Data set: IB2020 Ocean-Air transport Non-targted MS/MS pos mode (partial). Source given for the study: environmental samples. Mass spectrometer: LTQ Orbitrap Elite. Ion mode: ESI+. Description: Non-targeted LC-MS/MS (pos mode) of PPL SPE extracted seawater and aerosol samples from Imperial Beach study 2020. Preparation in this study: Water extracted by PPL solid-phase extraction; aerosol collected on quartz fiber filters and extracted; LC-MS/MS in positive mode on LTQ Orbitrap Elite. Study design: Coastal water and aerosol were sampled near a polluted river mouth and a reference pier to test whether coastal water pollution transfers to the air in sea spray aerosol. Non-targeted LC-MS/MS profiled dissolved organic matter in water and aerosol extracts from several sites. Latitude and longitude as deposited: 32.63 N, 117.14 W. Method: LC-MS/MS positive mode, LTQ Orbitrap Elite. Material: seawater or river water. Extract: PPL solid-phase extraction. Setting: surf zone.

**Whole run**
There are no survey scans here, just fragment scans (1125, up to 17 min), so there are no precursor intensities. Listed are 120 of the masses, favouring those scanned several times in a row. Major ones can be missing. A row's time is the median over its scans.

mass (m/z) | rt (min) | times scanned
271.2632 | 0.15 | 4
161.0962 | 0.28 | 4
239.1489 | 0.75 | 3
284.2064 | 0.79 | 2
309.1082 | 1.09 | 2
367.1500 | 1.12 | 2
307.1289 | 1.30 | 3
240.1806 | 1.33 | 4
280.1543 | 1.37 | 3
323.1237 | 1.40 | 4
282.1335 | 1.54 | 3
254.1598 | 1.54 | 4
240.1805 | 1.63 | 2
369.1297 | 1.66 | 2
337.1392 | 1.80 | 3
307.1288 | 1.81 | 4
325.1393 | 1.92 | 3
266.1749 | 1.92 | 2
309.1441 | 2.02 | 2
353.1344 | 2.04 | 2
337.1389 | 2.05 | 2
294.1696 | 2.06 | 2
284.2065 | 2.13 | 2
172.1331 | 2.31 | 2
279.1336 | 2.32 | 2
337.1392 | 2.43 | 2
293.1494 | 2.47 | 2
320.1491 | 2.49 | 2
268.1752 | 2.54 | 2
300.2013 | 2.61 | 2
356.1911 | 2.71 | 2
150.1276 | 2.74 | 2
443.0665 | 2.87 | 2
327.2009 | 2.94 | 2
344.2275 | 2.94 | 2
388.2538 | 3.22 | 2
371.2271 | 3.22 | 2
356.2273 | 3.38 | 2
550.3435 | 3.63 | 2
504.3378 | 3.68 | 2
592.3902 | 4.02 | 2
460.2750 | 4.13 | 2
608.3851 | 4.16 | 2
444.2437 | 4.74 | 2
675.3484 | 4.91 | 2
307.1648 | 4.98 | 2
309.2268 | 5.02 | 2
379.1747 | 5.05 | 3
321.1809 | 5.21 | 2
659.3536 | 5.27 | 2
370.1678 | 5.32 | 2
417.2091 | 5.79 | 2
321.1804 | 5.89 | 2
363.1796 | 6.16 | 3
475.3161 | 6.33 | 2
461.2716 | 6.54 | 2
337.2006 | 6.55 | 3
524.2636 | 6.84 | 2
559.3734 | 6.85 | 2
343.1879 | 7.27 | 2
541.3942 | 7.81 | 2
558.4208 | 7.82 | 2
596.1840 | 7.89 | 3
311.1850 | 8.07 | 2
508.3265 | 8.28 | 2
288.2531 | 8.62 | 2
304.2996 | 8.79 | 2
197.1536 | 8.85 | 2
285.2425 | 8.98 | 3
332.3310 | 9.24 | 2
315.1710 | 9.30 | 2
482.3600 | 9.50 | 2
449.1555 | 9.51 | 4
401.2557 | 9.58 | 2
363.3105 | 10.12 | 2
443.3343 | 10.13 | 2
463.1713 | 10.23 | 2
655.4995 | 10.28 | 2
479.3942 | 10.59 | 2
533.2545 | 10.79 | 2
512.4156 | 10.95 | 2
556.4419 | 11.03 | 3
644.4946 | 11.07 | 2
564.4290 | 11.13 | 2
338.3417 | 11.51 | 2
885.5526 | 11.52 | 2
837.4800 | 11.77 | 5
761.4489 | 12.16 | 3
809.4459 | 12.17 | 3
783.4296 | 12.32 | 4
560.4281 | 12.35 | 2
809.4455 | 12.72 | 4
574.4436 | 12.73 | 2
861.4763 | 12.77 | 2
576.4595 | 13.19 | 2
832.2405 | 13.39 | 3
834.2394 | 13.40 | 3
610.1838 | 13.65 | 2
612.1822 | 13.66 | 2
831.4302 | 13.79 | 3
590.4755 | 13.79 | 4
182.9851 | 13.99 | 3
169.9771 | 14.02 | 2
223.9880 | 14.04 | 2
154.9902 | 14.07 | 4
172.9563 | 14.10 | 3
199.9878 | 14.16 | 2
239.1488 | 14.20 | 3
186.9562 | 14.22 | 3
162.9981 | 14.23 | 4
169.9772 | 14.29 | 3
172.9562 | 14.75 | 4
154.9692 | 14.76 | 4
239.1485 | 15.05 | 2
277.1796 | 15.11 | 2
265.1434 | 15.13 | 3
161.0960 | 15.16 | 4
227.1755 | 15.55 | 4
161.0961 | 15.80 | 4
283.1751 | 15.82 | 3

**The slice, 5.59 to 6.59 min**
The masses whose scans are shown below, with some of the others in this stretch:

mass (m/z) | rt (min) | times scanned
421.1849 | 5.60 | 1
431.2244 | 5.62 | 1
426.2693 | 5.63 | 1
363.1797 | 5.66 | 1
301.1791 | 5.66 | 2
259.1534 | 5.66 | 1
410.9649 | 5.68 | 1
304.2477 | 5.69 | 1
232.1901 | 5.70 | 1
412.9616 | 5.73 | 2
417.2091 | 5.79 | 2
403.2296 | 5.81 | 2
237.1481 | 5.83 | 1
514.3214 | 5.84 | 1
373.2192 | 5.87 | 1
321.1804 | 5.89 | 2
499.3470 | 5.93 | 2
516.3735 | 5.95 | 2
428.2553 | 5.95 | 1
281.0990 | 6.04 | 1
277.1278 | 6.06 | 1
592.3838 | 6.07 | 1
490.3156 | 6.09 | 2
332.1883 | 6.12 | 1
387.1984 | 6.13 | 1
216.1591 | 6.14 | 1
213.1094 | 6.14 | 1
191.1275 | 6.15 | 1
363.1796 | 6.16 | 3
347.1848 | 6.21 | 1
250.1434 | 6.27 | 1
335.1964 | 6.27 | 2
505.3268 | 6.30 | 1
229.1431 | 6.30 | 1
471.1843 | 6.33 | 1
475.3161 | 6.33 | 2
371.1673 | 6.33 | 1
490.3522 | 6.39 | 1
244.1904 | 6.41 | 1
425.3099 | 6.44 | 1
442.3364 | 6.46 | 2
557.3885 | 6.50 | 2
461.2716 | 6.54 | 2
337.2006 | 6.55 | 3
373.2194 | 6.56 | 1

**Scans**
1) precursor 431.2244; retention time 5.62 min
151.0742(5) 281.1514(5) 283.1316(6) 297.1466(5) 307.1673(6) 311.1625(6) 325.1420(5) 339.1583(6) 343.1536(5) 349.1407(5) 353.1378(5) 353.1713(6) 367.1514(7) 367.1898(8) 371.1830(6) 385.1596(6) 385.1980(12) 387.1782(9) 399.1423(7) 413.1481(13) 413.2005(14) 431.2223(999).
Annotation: Tentative composition C19H36NaO9+. This ion alone may not settle the call.

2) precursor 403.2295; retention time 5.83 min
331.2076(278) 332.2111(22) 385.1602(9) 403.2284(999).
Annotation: C18H36NaO8+; most likely C18H36O8 as [M+Na]+. No structure assigned. Likely class: Carboxylic acids and derivatives.
Fragment ions: 331.2076 = C15H32NaO6+; 403.2284 = precursor
Ranked candidates for C18H36O8 [M+Na]+: CCC(C)COCCOCCOCCOCCOCCOCCC(=O)O 27%; CCCCCOCCOCCOCCOCCOCCOCCC(=O)O 22%; CC(O)COC(C)COC(C)COC(C)COC(C)COCCC(=O)O 5%; something else 46%

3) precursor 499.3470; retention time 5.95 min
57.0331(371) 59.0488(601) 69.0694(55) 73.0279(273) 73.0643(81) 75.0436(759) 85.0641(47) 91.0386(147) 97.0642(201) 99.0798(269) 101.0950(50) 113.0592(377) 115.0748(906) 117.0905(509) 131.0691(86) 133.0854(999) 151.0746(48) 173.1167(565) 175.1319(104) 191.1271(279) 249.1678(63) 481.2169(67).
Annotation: C24H51O10+; most likely C24H50O10 as [M+H]+. No structure assigned.
Fragment ions: 57.0331 = C3H5O+; 59.0488 = C3H7O+; 69.0694 = C5H9+; 73.0279 = C3H5O2+; 73.0643 = C4H9O+; 75.0436 = C3H7O2+; 85.0641 = C5H9O+; 91.0386 = C3H7O3+; 97.0642 = C6H9O+; 99.0798 = C6H11O+; 101.0950 = C6H13O+; 113.0592 = C6H9O2+; 115.0748 = C6H11O2+; 117.0905 = C6H13O2+; 131.0691 = C6H11O3+; 133.0854 = C6H13O3+; 151.0746 = C9H11O2+; 173.1167 = C9H17O3+; 175.1319 = C9H19O3+; 191.1271 = C9H19O4+; 249.1678 = C12H25O5+

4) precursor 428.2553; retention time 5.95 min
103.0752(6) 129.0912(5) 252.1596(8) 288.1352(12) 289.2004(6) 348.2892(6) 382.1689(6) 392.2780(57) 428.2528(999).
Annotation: Precursor loses HCl to 392.2780. Small ions: 103.0752 C5H11O2+.

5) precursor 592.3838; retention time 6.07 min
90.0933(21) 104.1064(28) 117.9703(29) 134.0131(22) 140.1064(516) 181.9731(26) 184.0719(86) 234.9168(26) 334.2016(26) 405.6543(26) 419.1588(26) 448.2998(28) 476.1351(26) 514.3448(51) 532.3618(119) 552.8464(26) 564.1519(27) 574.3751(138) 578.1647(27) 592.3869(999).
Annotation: Precursor loses C2H4O2 to 532.3618. Small ions: 140.1064 C8H14NO+, 104.1064 C5H14NO+.

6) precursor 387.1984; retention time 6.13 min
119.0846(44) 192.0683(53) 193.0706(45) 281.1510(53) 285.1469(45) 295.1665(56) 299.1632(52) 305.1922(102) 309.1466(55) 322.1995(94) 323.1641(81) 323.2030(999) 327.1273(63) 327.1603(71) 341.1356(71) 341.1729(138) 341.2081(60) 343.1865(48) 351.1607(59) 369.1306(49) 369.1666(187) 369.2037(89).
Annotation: Tentative composition C17H32NaO8+. This ion alone may not settle the call.

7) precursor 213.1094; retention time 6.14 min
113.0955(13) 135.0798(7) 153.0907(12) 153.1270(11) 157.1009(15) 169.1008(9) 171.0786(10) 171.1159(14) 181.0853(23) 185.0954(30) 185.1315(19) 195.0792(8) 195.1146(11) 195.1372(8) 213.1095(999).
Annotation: The ion is C9H18NaO4+. This ion alone may not settle the call.

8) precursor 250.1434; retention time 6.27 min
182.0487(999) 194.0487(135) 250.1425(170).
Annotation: The ion is C14H20NO3+. This scan alone may not settle the call.

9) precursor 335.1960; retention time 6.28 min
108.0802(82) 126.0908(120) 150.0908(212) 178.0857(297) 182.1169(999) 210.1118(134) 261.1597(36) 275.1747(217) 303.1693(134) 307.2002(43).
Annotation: C18H27N2O4+; most likely C18H26N2O4 as [M+H]+. No structure assigned.
Fragment ions: 108.0802 = C7H10N+; 126.0908 = C7H12NO+; 150.0908 = C9H12NO+; 178.0857 = C10H12NO2+; 182.1169 = C10H16NO2+; 210.1118 = C11H16NO3+; 275.1747 = C16H23N2O2+; 303.1693 = C17H23N2O3+; 307.2002 = C17H27N2O3+

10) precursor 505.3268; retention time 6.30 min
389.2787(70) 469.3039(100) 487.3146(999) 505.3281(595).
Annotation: Precursor loses H2O to 487.3146, 2 H2O to 469.3039.

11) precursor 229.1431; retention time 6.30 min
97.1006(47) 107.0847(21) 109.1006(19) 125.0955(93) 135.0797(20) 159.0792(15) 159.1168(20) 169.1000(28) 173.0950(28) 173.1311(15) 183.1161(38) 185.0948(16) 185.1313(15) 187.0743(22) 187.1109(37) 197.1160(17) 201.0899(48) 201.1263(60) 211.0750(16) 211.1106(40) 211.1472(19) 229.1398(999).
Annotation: Precursor loses CH4O to 197.1160, C5H8O4 to 97.1006. Small ions: 169.1000 C13H13+, 159.0792 C11H11O+, 125.0955 C8H13O+, 109.1006 C8H13+, 107.0847 C8H11+, 97.1006 C7H13+.

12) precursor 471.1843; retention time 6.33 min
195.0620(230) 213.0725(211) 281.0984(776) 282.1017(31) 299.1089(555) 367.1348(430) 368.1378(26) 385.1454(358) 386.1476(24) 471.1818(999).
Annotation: Likely CC(O)CC(=O)OC(C)CC(=O)OC(C)CC(=O)OC(C)CC(=O)OC(C)CC(=O)O (C20H32O11, [M+Na]+). Likely class: Carboxylic acids and derivatives.
Fragment ions: 195.0620 = C8H12NaO4+; 213.0725 = C8H14NaO5+; 281.0984 = C12H18NaO6+; 299.1089 = C12H20NaO7+; 367.1348 = C16H24NaO8+; 385.1454 = C16H26NaO9+; 471.1818 = precursor
Ranked candidates for C20H32O11 [M+Na]+: CC(O)CC(=O)OC(C)CC(=O)OC(C)CC(=O)OC(C)CC(=O)OC(C)CC(=O)O 78%; something else 22%

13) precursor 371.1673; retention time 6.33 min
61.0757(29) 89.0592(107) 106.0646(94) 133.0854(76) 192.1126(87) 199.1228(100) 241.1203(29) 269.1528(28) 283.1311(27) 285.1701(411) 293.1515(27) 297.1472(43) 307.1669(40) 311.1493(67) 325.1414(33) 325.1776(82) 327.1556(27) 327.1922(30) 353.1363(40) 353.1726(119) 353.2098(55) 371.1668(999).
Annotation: Small ions: 133.0854 C6H13O3+, 106.0646 C7H8N+, 89.0592 C4H9O2+, 61.0757 C2H9N2+.

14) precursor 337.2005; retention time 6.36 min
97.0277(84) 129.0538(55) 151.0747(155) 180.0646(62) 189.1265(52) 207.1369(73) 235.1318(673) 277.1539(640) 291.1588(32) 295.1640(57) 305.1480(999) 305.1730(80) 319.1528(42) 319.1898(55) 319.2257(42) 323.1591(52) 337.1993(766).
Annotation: C19H29O5+; most likely C19H28O5 as [M+H]+. No structure assigned.

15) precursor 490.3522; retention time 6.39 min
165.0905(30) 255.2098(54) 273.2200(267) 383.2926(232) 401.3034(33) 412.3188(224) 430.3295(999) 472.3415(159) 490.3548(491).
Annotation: The ion is C29H48NO5+. Likely class: Steroids and steroid derivatives.
Fragment ions: 255.2098 = C19H27+; 273.2200 = C19H29O+; 383.2926 = C26H39O2+; 412.3188 = C27H42NO2+; 430.3295 = C27H44NO3+; 490.3548 = precursor

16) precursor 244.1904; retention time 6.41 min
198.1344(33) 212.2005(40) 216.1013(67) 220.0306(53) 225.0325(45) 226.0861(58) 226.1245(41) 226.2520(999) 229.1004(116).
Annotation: Tentative composition C13H26NO3+. This scan alone may not settle the call.

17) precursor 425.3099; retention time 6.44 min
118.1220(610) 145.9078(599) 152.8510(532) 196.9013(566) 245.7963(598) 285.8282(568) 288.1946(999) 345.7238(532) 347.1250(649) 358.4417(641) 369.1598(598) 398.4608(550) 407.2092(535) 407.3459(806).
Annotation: The ion is C21H45O8+. This scan alone may not settle the call.

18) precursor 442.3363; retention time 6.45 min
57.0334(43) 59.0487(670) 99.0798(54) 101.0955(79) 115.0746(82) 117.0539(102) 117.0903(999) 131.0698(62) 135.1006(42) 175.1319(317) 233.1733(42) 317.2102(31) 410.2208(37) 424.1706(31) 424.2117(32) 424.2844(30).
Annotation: Likely PPG (7), CC(O)COC(C)COC(C)COC(C)COC(C)COC(C)COC(C)CO (C21H44O8, [M+NH4]+). Likely class: Organooxygen compounds.
Fragment ions: 57.0334 = C3H5O+; 59.0487 = C3H7O+; 99.0798 = C6H11O+; 101.0955 = C6H13O+; 115.0746 = C6H11O2+; 117.0539 = C5H9O3+; 117.0903 = C6H13O2+; 131.0698 = C6H11O3+; 135.1006 = C6H15O3+; 175.1319 = C9H19O3+; 233.1733 = C12H25O4+
Ranked candidates for C21H44O8 [M+NH4]+: PPG (7), CC(O)COC(C)COC(C)COC(C)COC(C)COC(C)COC(C)CO 83%; CC(O)COCC(C)OCC(C)OCC(C)OCC(C)OCC(C)OCC(C)O 3%; something else 14%

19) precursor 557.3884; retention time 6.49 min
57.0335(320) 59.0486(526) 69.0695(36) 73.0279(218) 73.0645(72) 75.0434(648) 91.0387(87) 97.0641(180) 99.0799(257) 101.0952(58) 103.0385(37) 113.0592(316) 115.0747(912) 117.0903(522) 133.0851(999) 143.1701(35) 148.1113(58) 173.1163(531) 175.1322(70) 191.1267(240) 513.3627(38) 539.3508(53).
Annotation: C27H57O11+; most likely C27H56O11 as [M+H]+. No structure assigned.
Fragment ions: 57.0335 = C3H5O+; 59.0486 = C3H7O+; 73.0279 = C3H5O2+; 73.0645 = C4H9O+; 75.0434 = C3H7O2+; 91.0387 = C3H7O3+; 97.0641 = C6H9O+; 99.0799 = C6H11O+; 101.0952 = C6H13O+; 113.0592 = C6H9O2+; 115.0747 = C6H11O2+; 117.0903 = C6H13O2+; 133.0851 = C6H13O3+; 173.1163 = C9H17O3+; 175.1322 = C9H19O3+; 191.1267 = C9H19O4+

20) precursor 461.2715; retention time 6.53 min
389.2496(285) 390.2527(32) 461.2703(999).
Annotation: C21H42NaO9+; most likely C21H42O9 as [M+Na]+. No structure assigned.
Fragment ions: 389.2496 = C18H38NaO7+; 461.2703 = precursor
Ranked candidates for C21H42O9 [M+Na]+: CCCCCCOCCOCCOCCOCCOCCOCCOCCC(=O)O 45%; something else 55%

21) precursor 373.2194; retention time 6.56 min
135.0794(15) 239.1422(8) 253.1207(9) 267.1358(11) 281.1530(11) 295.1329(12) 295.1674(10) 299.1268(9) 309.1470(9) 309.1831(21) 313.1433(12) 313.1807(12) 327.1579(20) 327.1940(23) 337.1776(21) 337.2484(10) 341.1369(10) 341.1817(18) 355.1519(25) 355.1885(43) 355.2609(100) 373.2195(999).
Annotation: Tentative composition C17H34NaO7+. This scan alone may not settle the call.

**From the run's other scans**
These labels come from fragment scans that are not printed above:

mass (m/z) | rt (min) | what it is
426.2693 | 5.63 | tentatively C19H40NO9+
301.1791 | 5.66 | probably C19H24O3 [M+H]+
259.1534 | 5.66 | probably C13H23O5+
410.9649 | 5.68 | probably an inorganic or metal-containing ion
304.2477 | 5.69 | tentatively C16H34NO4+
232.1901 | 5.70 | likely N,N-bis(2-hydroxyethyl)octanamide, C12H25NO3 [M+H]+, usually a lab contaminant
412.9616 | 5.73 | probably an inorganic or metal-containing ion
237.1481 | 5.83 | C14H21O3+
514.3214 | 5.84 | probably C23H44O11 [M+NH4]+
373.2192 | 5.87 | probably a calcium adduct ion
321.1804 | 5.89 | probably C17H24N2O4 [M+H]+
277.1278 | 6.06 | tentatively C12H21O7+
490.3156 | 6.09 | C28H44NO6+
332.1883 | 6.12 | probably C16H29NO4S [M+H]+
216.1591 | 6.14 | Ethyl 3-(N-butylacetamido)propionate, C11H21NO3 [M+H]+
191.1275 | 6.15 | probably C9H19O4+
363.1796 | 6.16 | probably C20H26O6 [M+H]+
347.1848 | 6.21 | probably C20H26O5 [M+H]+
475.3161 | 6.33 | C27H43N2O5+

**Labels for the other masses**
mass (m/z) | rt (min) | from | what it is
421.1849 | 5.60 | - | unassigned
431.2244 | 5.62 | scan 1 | tentatively C19H36NaO9+
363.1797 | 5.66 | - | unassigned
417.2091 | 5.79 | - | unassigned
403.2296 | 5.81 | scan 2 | probably C18H36O8 [M+Na]+
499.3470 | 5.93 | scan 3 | probably C24H50O10 [M+H]+
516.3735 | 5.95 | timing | probably [M+NH4]+ of the molecule that gives 499.3470 (C24H50O10)
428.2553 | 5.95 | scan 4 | unassigned
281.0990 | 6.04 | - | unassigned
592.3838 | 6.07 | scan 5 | unassigned
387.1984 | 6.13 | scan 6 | tentatively C17H32NaO8+
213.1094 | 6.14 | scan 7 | probably C9H18NaO4+
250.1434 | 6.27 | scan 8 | probably C14H20NO3+
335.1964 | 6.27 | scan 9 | probably C18H26N2O4 [M+H]+
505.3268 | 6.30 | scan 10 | unassigned
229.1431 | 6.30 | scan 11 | unassigned
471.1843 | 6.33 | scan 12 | likely CC(O)CC(=O)OC(C)CC(=O)OC(C)CC(=O)OC(C)CC(=O)OC(C)CC(=O)O, C20H32O11 [M+Na]+
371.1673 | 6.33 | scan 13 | unassigned
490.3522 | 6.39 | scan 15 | C29H48NO5+
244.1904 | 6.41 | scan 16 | tentatively C13H26NO3+
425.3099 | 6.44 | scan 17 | probably C21H45O8+
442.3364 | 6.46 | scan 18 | likely PPG (7), C21H44O8 [M+NH4]+, usually a lab contaminant
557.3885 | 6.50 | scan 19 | probably C27H56O11 [M+H]+
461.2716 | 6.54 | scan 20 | probably C21H42O9 [M+Na]+
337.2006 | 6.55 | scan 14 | probably C19H28O5 [M+H]+
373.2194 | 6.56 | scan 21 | tentatively C17H34NaO7+

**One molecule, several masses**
- At 5.93 min, 2 masses probably come from one molecule, C24H50O10: 499.3470 [M+H]+ and 516.3735 [M+NH4]+.